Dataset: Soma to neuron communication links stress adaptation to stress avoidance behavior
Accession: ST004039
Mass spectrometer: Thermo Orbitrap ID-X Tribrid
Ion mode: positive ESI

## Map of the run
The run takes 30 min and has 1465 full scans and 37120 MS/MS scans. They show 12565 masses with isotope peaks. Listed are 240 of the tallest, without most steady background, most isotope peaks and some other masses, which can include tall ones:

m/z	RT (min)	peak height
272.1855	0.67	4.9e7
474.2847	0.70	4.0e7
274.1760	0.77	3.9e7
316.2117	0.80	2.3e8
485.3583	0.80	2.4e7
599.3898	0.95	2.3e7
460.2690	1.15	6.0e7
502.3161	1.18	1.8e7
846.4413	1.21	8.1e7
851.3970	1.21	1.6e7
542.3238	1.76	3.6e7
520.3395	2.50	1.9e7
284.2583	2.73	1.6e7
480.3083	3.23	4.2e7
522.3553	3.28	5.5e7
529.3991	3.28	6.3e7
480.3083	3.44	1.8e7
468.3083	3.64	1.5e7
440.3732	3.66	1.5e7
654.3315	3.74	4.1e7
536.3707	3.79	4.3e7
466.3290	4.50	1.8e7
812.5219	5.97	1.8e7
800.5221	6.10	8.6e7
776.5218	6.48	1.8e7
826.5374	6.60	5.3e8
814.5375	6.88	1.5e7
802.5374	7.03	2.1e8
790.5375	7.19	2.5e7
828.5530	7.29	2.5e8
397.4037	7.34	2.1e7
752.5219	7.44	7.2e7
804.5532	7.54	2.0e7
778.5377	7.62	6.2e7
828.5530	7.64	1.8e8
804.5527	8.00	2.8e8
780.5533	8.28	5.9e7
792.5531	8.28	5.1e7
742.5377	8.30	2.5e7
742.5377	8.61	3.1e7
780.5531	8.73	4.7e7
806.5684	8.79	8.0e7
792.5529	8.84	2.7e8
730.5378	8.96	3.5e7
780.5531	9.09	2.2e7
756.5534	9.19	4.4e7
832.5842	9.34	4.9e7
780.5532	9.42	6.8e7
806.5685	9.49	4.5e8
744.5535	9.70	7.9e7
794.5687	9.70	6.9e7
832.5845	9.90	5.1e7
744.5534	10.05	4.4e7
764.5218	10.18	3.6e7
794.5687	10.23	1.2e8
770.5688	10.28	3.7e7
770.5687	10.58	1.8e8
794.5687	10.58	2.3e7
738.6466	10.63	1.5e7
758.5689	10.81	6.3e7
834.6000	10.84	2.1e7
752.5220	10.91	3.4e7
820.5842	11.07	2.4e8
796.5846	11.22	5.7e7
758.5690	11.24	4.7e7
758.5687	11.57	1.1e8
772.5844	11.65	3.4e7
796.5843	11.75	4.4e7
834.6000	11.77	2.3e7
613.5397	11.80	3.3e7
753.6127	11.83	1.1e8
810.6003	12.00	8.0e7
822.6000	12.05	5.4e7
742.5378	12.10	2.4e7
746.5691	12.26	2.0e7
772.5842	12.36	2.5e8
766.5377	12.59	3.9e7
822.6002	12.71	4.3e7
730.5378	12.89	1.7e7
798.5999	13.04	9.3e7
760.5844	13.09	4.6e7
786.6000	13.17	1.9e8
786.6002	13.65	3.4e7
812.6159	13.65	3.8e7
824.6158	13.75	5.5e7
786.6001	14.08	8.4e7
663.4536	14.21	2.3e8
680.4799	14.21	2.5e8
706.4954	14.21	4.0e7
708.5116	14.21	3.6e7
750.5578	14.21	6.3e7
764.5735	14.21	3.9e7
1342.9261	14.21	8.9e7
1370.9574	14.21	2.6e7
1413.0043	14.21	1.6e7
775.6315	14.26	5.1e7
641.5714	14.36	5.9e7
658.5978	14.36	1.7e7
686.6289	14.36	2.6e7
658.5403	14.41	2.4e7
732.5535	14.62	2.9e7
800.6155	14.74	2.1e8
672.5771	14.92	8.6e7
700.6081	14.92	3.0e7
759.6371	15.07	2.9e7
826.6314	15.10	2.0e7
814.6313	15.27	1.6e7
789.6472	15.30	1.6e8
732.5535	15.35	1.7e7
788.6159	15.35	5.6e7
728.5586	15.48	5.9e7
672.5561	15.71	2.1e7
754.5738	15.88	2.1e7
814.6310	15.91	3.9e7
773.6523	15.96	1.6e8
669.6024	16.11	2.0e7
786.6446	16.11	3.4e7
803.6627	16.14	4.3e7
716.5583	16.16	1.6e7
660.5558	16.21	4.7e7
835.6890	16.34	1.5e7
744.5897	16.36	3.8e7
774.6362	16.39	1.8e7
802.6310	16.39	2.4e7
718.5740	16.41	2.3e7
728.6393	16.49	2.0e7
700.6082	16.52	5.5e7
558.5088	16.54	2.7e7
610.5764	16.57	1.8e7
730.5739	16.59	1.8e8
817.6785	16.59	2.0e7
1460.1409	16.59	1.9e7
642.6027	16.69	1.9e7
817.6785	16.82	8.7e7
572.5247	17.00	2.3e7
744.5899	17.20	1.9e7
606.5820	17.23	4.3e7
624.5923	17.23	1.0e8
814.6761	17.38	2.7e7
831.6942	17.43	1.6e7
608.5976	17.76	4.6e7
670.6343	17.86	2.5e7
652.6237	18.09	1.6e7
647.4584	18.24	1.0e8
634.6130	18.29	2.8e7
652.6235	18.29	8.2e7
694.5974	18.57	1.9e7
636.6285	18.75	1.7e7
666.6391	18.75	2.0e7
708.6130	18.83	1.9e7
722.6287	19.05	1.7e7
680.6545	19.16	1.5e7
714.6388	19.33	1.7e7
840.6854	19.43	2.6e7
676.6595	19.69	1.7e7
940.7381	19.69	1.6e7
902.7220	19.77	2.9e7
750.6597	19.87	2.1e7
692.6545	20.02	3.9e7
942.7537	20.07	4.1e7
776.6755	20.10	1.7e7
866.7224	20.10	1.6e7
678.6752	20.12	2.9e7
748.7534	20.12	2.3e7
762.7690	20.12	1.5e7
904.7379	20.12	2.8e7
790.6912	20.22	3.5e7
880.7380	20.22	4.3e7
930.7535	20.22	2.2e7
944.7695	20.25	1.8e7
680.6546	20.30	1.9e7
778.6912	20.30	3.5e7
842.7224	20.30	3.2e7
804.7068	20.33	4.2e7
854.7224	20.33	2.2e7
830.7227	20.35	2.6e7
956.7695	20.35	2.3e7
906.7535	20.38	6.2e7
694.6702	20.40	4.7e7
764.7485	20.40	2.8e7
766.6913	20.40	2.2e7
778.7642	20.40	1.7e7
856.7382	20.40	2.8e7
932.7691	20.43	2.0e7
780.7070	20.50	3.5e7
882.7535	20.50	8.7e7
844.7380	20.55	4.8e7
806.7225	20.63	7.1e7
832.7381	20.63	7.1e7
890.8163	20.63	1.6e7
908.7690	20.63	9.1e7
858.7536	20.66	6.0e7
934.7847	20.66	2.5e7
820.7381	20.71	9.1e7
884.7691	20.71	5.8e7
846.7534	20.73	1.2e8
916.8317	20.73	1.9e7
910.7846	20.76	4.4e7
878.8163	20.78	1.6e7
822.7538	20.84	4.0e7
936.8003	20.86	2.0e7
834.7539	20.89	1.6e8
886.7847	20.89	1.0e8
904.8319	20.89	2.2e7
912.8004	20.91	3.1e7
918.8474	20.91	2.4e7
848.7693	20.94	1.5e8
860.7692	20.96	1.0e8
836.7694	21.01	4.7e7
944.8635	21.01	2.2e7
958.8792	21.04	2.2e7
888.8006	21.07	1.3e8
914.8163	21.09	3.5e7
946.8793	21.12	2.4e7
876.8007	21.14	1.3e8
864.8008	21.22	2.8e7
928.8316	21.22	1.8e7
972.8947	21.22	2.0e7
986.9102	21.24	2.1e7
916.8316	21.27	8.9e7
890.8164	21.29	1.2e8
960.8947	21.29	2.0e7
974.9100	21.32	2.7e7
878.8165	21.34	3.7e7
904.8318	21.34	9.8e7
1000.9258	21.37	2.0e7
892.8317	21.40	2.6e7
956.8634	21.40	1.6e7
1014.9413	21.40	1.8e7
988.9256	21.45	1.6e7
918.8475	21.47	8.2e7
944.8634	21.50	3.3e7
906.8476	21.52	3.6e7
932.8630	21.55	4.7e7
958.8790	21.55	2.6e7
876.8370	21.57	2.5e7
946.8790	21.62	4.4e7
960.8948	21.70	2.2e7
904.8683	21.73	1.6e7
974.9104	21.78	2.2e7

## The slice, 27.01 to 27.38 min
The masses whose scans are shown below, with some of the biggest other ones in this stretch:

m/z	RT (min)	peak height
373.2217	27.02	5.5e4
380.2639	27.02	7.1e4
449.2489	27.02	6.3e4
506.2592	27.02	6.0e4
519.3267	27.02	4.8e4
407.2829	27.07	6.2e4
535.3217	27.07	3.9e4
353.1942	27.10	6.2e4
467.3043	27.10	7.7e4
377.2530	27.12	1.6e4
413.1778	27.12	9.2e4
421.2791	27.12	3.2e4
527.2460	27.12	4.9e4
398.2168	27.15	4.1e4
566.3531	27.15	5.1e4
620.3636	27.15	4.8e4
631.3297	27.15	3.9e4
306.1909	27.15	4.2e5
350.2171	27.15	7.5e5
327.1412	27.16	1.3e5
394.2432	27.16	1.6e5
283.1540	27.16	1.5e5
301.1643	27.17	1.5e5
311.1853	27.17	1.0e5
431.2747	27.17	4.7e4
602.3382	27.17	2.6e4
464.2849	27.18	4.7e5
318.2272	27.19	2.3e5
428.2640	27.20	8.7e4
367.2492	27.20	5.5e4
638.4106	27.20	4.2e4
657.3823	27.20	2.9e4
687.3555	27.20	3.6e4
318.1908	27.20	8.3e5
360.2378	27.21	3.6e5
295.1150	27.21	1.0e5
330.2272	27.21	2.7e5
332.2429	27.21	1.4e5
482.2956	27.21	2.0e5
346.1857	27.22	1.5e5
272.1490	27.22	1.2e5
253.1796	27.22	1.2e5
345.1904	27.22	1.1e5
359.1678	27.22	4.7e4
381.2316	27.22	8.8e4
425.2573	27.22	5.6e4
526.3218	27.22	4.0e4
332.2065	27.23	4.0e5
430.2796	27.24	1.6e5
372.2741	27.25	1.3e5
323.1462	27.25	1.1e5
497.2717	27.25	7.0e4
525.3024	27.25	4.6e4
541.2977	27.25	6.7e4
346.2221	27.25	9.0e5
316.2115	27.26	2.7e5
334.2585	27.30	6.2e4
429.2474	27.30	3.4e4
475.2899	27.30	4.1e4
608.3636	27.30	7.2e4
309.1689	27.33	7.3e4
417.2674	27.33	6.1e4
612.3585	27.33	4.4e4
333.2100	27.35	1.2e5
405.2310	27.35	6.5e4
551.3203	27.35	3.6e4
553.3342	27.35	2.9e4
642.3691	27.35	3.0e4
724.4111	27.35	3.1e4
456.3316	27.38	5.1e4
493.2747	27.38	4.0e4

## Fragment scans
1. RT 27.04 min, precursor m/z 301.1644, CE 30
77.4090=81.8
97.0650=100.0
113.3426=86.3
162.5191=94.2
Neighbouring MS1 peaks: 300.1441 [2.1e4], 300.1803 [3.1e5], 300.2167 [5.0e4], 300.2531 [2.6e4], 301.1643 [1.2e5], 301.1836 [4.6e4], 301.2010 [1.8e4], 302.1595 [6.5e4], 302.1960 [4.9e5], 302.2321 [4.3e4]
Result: Best ion formula, uncertain: C15H25O6+. Another ion of the same compound would help confirm this. Much of the strong signal is not assigned to this ion.

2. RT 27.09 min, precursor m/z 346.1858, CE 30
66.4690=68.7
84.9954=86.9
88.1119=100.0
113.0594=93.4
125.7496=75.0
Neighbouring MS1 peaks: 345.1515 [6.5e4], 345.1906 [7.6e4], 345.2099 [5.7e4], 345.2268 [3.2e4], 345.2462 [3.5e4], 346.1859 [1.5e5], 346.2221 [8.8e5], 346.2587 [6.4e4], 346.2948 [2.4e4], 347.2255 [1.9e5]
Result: Best ion formula, uncertain: C16H28NO7+. This scan alone may not settle the call. Much of the strong signal is not assigned to this ion. The spectrum may be mixed.

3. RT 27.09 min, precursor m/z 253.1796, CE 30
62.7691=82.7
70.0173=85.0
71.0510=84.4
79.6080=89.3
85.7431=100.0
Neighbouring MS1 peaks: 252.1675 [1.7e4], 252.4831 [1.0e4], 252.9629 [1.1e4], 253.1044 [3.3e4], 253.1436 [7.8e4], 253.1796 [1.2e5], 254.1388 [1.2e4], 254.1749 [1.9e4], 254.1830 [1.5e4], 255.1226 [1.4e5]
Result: Ion formula C15H25O3+; adduct and structure open. This scan alone may not settle the call. Much of the strong signal is not assigned to this ion. The spectrum may be mixed.

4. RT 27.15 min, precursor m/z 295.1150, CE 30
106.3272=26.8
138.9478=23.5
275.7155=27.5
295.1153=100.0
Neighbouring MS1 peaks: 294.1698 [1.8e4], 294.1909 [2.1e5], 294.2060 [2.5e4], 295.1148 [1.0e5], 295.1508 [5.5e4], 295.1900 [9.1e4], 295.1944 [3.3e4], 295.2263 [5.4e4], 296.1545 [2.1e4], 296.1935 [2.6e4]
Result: Best ion formula, uncertain: C13H20NaO6+. Another ion of the same compound would help confirm this. The spectrum may be mixed.

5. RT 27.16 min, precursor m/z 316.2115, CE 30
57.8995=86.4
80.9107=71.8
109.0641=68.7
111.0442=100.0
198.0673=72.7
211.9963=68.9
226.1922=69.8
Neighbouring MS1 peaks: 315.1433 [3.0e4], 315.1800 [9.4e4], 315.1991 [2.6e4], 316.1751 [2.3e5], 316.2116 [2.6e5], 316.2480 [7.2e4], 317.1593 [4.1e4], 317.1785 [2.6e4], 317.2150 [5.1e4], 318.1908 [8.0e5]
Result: Ion formula C16H30NO5+; adduct and structure open. This scan alone may not settle the call. Much of the strong signal is not assigned to this ion. The spectrum may be mixed.

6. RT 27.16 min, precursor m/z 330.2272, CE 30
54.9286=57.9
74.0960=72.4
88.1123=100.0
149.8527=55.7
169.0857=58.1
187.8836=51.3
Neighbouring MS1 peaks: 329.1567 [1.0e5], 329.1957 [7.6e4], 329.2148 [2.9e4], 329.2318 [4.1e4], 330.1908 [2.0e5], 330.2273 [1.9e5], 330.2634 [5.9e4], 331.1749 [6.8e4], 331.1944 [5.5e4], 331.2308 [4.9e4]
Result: Best ion formula, uncertain: C17H32NO5+. The spectrum may be mixed.
Fragment ions:
- 74.0960 C4H12N+
- 88.1123 C5H14N+
- 169.0857 C9H13O3+

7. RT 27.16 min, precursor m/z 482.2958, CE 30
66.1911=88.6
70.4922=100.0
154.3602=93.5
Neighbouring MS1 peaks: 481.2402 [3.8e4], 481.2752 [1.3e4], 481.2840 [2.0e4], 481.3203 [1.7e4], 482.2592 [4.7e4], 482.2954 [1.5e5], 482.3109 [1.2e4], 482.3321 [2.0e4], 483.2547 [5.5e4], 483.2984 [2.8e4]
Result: Best ion formula, uncertain: C22H44NO10+. Another ion of the same compound would help confirm this. Much of the strong signal is not assigned to this ion.

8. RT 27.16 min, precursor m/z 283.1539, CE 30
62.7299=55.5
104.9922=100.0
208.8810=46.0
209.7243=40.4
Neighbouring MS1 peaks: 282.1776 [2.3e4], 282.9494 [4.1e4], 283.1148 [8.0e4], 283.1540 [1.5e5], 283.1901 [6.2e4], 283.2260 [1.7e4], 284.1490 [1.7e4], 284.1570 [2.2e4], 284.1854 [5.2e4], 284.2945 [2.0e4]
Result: Best ion formula, uncertain: C15H23O5+. Another ion of the same compound would help confirm this. Much of the strong signal is not assigned to this ion. The spectrum may be mixed.

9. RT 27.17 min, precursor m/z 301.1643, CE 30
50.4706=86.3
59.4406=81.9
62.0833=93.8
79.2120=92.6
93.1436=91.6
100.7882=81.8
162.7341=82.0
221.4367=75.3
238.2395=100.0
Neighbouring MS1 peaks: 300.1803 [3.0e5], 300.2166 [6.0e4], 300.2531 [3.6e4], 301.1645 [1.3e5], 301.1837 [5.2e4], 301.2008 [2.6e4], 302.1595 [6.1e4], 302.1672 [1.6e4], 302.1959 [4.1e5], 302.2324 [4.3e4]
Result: Best ion formula, uncertain: C15H25O6+. This scan alone may not settle the call. Much of the strong signal is not assigned to this ion.

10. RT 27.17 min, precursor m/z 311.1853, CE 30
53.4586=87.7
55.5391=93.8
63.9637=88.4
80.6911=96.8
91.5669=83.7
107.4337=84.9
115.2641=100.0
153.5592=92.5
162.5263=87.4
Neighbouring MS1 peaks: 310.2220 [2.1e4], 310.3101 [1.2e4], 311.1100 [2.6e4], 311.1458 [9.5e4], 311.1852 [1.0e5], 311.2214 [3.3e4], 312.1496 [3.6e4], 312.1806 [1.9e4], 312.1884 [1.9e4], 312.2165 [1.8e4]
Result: Best ion formula, uncertain: C17H27O5+. This scan alone may not settle the call. Much of the strong signal is not assigned to this ion. The spectrum may be mixed.

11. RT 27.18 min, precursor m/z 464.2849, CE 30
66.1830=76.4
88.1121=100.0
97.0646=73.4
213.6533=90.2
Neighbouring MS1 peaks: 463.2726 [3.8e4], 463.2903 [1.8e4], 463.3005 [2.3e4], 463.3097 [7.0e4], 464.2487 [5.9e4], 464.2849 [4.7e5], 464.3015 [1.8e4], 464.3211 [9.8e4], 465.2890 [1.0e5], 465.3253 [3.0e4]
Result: Best ion formula, uncertain: C22H42NO9+. This scan alone may not settle the call.
Fragment ions:
- 97.0646 C6H9O+

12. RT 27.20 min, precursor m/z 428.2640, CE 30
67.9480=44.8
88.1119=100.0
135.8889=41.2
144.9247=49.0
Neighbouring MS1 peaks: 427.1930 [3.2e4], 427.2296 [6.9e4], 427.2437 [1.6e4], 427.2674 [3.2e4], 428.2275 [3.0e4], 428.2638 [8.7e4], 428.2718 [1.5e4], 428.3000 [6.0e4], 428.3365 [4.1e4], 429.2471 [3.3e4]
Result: Best ion formula, uncertain: C22H38NO7+. Much of the strong signal is not assigned to this ion. The spectrum may be mixed.

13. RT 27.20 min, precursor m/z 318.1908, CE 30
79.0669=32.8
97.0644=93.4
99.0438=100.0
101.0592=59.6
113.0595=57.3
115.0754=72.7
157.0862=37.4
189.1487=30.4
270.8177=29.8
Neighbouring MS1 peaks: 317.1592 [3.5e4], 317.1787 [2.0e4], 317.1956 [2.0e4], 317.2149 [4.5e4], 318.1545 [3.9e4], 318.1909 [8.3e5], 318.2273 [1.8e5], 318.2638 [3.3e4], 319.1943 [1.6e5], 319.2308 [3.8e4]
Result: C15H28NO6+; most likely C15H24O6 as [M+NH4]+. No structure assigned.
Fragment ions:
- 97.0644 C6H9O+
- 99.0438 C5H7O2+
- 101.0592 C5H9O2+
- 113.0595 C6H9O2+
- 115.0754 C6H11O2+
- 157.0862 C8H13O3+
- 189.1487 C10H21O3+

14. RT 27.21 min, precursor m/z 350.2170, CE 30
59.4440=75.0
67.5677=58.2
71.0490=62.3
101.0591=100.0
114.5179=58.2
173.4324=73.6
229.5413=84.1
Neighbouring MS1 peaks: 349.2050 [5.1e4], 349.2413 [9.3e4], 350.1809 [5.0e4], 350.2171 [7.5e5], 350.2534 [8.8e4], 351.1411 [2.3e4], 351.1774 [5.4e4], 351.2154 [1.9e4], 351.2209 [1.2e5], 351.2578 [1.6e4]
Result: Best ion formula, uncertain: C16H32NO7+. This scan alone may not settle the call. Much of the strong signal is not assigned to this ion.

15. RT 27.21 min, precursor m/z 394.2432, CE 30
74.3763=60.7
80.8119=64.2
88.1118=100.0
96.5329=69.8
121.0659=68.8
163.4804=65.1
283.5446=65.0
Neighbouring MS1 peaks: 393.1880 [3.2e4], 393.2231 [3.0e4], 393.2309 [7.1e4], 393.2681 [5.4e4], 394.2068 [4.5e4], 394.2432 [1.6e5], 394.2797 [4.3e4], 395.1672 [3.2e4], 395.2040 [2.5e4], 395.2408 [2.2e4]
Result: Best ion formula, uncertain: C18H36NO8+. Another ion of the same compound would help confirm this. Much of the strong signal is not assigned to this ion.

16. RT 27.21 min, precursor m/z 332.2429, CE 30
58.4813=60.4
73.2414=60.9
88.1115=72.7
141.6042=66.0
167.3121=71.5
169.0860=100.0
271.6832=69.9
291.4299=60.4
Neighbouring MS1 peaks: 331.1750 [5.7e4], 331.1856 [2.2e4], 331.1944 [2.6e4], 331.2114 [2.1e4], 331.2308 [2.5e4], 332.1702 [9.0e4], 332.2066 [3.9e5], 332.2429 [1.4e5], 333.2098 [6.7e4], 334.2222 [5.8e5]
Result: Best ion formula, uncertain: C17H34NO5+. This scan alone may not settle the call. Much of the strong signal is not assigned to this ion. The spectrum may be mixed.

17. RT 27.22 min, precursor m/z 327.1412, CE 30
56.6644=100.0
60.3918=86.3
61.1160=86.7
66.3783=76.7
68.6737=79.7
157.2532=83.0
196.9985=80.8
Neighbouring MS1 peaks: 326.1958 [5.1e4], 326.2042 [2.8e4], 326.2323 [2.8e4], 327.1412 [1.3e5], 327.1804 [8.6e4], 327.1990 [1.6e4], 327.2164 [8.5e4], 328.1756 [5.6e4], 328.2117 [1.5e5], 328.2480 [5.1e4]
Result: Best ion formula, uncertain: C14H24NaO7+. Another ion of the same compound would help confirm this. Much of the strong signal is not assigned to this ion. The spectrum may be mixed.

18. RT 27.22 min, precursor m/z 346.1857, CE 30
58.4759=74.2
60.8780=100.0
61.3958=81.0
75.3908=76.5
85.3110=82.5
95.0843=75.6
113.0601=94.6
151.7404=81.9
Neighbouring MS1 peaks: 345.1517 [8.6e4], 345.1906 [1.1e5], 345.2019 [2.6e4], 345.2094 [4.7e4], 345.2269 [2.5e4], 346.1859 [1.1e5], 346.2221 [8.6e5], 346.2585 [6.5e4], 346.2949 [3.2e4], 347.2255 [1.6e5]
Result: Best ion formula, uncertain: C16H28NO7+. This scan alone may not settle the call. Much of the strong signal is not assigned to this ion. The spectrum may be mixed.

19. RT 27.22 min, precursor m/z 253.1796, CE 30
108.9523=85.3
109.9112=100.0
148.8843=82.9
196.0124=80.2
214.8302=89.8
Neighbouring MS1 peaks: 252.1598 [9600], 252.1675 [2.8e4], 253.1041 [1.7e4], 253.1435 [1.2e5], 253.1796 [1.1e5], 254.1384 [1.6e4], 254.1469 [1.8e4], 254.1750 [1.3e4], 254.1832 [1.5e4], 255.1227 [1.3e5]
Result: Best ion formula, uncertain: C15H25O3+. Much of the strong signal is not assigned to this ion. The spectrum may be mixed.

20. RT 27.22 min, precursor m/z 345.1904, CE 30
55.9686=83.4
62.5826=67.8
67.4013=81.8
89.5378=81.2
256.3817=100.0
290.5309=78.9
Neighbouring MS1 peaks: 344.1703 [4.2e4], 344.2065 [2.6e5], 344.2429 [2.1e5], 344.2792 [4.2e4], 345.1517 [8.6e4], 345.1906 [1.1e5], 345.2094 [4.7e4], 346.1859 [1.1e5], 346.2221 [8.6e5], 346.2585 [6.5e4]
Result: Best ion formula, uncertain: C17H29O7+. Another ion of the same compound would help confirm this. Much of the strong signal is not assigned to this ion. The spectrum may be mixed.

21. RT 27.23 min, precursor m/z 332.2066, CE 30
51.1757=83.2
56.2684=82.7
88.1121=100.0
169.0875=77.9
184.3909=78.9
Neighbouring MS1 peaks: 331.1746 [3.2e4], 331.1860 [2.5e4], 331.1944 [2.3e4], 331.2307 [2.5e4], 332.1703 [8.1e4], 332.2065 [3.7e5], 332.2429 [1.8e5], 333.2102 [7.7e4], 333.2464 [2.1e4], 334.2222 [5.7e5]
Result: Ion formula C16H30NO6+; adduct and structure open. This scan alone may not settle the call. Much of the strong signal is not assigned to this ion.

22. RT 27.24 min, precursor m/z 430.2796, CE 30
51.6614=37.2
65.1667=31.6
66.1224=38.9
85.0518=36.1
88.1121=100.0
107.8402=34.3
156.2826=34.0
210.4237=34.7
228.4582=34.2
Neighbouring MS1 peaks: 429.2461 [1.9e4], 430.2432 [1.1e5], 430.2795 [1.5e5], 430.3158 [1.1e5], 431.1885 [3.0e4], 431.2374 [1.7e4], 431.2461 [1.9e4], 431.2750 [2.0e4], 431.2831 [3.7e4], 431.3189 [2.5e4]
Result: Best ion formula, uncertain: C22H40NO7+. This scan alone may not settle the call. Much of the strong signal is not assigned to this ion. The spectrum may be mixed.

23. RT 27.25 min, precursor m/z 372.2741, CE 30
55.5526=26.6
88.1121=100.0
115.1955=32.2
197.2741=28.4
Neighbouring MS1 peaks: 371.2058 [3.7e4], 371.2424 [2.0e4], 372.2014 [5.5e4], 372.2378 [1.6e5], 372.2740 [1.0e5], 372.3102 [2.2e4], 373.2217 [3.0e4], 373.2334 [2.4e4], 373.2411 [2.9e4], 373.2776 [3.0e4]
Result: Best ion formula, uncertain: C20H38NO5+. This scan alone may not settle the call. The spectrum may be mixed.
Ranked candidates for C20H34O5 [M+NH4]+:
- PGD1, CCCCCC(O)C=CC1C(=O)CC(O)C1CCCCCCC(=O)O: 0.21
- other: 0.79
Fragment ions:
- 88.1121 C5H14N+

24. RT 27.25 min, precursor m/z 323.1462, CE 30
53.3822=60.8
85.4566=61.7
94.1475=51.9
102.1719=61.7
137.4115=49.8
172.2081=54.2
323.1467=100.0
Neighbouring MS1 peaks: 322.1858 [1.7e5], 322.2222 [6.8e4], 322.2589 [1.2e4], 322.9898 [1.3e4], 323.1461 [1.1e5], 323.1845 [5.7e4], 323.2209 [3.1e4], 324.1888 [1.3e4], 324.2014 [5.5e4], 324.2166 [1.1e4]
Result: Ion formula C15H24NaO6+; adduct and structure open. Another ion of the same compound would help confirm this. Much of the strong signal is not assigned to this ion.

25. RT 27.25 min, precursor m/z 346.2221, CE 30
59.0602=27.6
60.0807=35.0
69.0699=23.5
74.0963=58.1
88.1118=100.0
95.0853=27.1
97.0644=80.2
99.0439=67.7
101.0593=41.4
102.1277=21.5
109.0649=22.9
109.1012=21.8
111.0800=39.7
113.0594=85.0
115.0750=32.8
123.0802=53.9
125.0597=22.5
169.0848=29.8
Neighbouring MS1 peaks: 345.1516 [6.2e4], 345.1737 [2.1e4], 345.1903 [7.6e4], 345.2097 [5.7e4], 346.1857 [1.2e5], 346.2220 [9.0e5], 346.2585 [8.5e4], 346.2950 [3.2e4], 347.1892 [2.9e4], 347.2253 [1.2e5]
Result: Best ion formula, uncertain: C17H32NO6+. This scan alone may not settle the call.
Fragment ions:
- 60.0807 C3H10N+
- 69.0699 C5H9+
- 74.0963 C4H12N+
- 88.1118 C5H14N+
- 95.0853 C7H11+
- 97.0644 C6H9O+
- 99.0439 C5H7O2+
- 101.0593 C5H9O2+
- 102.1277 C6H16N+
- 109.0649 C7H9O+
- 109.1012 C8H13+
- 111.0800 C7H11O+
- 113.0594 C6H9O2+
- 115.0750 C6H11O2+
- 123.0802 C8H11O+
- 125.0597 C7H9O2+
- 169.0848 C9H13O3+

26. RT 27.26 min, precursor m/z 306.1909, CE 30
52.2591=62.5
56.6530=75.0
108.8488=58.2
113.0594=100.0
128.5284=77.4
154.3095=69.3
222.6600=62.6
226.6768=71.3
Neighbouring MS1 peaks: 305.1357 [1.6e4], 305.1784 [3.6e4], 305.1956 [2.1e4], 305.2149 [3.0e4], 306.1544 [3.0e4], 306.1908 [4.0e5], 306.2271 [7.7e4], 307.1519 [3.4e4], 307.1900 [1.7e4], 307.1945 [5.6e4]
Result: Ion formula C14H28NO6+; adduct and structure open. This scan alone may not settle the call. Much of the strong signal is not assigned to this ion.

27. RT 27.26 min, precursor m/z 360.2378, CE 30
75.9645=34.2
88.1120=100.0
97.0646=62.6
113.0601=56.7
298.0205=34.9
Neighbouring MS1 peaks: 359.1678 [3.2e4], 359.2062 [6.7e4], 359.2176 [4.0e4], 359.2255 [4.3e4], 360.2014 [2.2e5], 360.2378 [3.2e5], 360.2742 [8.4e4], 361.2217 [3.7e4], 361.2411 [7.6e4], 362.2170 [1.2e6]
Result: Best ion formula, uncertain: C18H34NO6+. The spectrum may be mixed.
Fragment ions:
- 88.1120 C5H14N+
- 97.0646 C6H9O+
- 113.0601 C6H9O2+

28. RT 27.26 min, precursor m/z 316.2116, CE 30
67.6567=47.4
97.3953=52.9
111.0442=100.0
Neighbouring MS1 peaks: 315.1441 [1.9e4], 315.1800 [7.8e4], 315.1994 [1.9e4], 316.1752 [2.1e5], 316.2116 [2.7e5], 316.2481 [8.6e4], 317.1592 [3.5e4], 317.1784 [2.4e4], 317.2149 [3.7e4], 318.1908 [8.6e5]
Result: Ion formula C16H30NO5+; adduct and structure open. This scan alone may not settle the call. Much of the strong signal is not assigned to this ion. The spectrum may be mixed.

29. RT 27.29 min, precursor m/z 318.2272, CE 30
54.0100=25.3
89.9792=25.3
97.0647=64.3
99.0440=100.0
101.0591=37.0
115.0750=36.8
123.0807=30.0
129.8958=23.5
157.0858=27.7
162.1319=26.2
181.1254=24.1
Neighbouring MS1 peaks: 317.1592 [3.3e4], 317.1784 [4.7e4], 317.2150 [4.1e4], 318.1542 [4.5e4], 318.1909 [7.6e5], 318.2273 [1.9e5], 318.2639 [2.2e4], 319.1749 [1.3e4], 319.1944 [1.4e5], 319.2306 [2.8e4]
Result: Best ion formula, uncertain: C16H32NO5+. The spectrum may be mixed.
Fragment ions:
- 97.0647 C6H9O+
- 99.0440 C5H7O2+
- 101.0591 C5H9O2+
- 115.0750 C6H11O2+
- 123.0807 C8H11O+
- 157.0858 C8H13O3+

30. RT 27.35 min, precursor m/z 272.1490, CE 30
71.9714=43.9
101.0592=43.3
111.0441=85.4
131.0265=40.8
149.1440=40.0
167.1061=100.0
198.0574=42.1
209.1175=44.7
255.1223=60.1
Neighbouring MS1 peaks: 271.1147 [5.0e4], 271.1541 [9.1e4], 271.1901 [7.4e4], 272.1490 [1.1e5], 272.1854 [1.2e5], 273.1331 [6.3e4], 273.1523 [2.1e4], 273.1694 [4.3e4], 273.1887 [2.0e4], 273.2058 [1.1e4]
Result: Best ion formula, uncertain: C13H22NO5+. The spectrum may be mixed.
Fragment ions:
- 101.0592 C5H9O2+
- 111.0441 C6H7O2+
- 167.1061 C10H15O2+
- 209.1175 C12H17O3+ (loss of CH5NO2)
- 255.1223 C13H19O5+ (loss of NH3)

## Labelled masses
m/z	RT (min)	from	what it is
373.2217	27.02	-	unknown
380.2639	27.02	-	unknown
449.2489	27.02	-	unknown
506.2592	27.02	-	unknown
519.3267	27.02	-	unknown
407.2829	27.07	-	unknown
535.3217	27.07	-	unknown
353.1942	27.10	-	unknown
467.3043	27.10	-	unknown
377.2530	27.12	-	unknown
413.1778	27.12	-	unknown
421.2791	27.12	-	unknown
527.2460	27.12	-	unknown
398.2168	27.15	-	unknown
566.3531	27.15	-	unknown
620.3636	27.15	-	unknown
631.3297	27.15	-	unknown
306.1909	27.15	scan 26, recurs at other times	probably C14H28NO6+ (the spectrum may be mixed) (perhaps background, or a peak's tail)
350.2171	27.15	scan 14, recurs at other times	tentatively C16H32NO7+ (the spectrum may be mixed) (perhaps background, or a peak's tail)
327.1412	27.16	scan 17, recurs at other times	tentatively C14H24NaO7+ (the spectrum may be mixed) (perhaps background, or a peak's tail)
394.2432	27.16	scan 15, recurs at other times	tentatively C18H36NO8+ (the spectrum may be mixed) (perhaps background, or a peak's tail)
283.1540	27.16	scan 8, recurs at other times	tentatively C15H23O5+ (the spectrum may be mixed) (perhaps background, or a peak's tail)
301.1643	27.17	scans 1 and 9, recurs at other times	tentatively C15H25O6+ (the spectrum may be mixed) (perhaps background, or a peak's tail)
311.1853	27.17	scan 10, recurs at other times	tentatively C17H27O5+ (the spectrum may be mixed) (perhaps background, or a peak's tail)
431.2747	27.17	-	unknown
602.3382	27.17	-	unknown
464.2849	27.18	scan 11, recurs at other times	tentatively C22H42NO9+ (perhaps background, or a peak's tail)
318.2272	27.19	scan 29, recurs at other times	tentatively C16H32NO5+ (the spectrum may be mixed) (perhaps background, or a peak's tail)
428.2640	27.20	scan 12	tentatively C22H38NO7+ (the spectrum may be mixed)
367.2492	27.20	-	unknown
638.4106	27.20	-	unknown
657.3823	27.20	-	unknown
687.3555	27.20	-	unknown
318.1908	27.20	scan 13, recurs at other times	probably C15H24O6 [M+NH4]+ (perhaps background, or a peak's tail)
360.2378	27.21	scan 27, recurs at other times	tentatively C18H34NO6+ (the spectrum may be mixed) (perhaps background, or a peak's tail)
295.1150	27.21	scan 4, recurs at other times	tentatively C13H20NaO6+ (the spectrum may be mixed) (perhaps background, or a peak's tail)
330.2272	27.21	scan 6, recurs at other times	tentatively C17H32NO5+ (the spectrum may be mixed) (perhaps background, or a peak's tail)
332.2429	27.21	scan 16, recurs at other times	tentatively C17H34NO5+ (the spectrum may be mixed) (perhaps background, or a peak's tail)
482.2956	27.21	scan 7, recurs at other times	tentatively C22H44NO10+ (the spectrum may be mixed) (perhaps background, or a peak's tail)
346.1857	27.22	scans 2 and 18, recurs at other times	tentatively C16H28NO7+ (the spectrum may be mixed) (perhaps background, or a peak's tail)
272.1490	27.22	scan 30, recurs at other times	tentatively C13H22NO5+ (the spectrum may be mixed) (perhaps background, or a peak's tail)
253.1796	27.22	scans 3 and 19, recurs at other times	probably C15H25O3+ (the spectrum may be mixed) (perhaps background, or a peak's tail)
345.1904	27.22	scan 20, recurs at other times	tentatively C17H29O7+ (the spectrum may be mixed) (perhaps background, or a peak's tail)
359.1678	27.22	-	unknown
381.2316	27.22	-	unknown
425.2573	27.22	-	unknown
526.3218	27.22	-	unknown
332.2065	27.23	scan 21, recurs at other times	probably C16H30NO6+ (the spectrum may be mixed) (perhaps background, or a peak's tail)
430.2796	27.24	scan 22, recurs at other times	tentatively C22H40NO7+ (the spectrum may be mixed) (perhaps background, or a peak's tail)
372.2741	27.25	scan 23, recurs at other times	tentatively C20H38NO5+ (the spectrum may be mixed) (perhaps background, or a peak's tail)
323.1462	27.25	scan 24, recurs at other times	probably C15H24NaO6+ (the spectrum may be mixed) (perhaps background, or a peak's tail)
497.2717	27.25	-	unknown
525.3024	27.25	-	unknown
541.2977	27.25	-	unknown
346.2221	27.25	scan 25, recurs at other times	tentatively C17H32NO6+ (perhaps background, or a peak's tail)
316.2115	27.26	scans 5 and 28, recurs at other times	probably C16H30NO5+ (the spectrum may be mixed) (perhaps background, or a peak's tail)
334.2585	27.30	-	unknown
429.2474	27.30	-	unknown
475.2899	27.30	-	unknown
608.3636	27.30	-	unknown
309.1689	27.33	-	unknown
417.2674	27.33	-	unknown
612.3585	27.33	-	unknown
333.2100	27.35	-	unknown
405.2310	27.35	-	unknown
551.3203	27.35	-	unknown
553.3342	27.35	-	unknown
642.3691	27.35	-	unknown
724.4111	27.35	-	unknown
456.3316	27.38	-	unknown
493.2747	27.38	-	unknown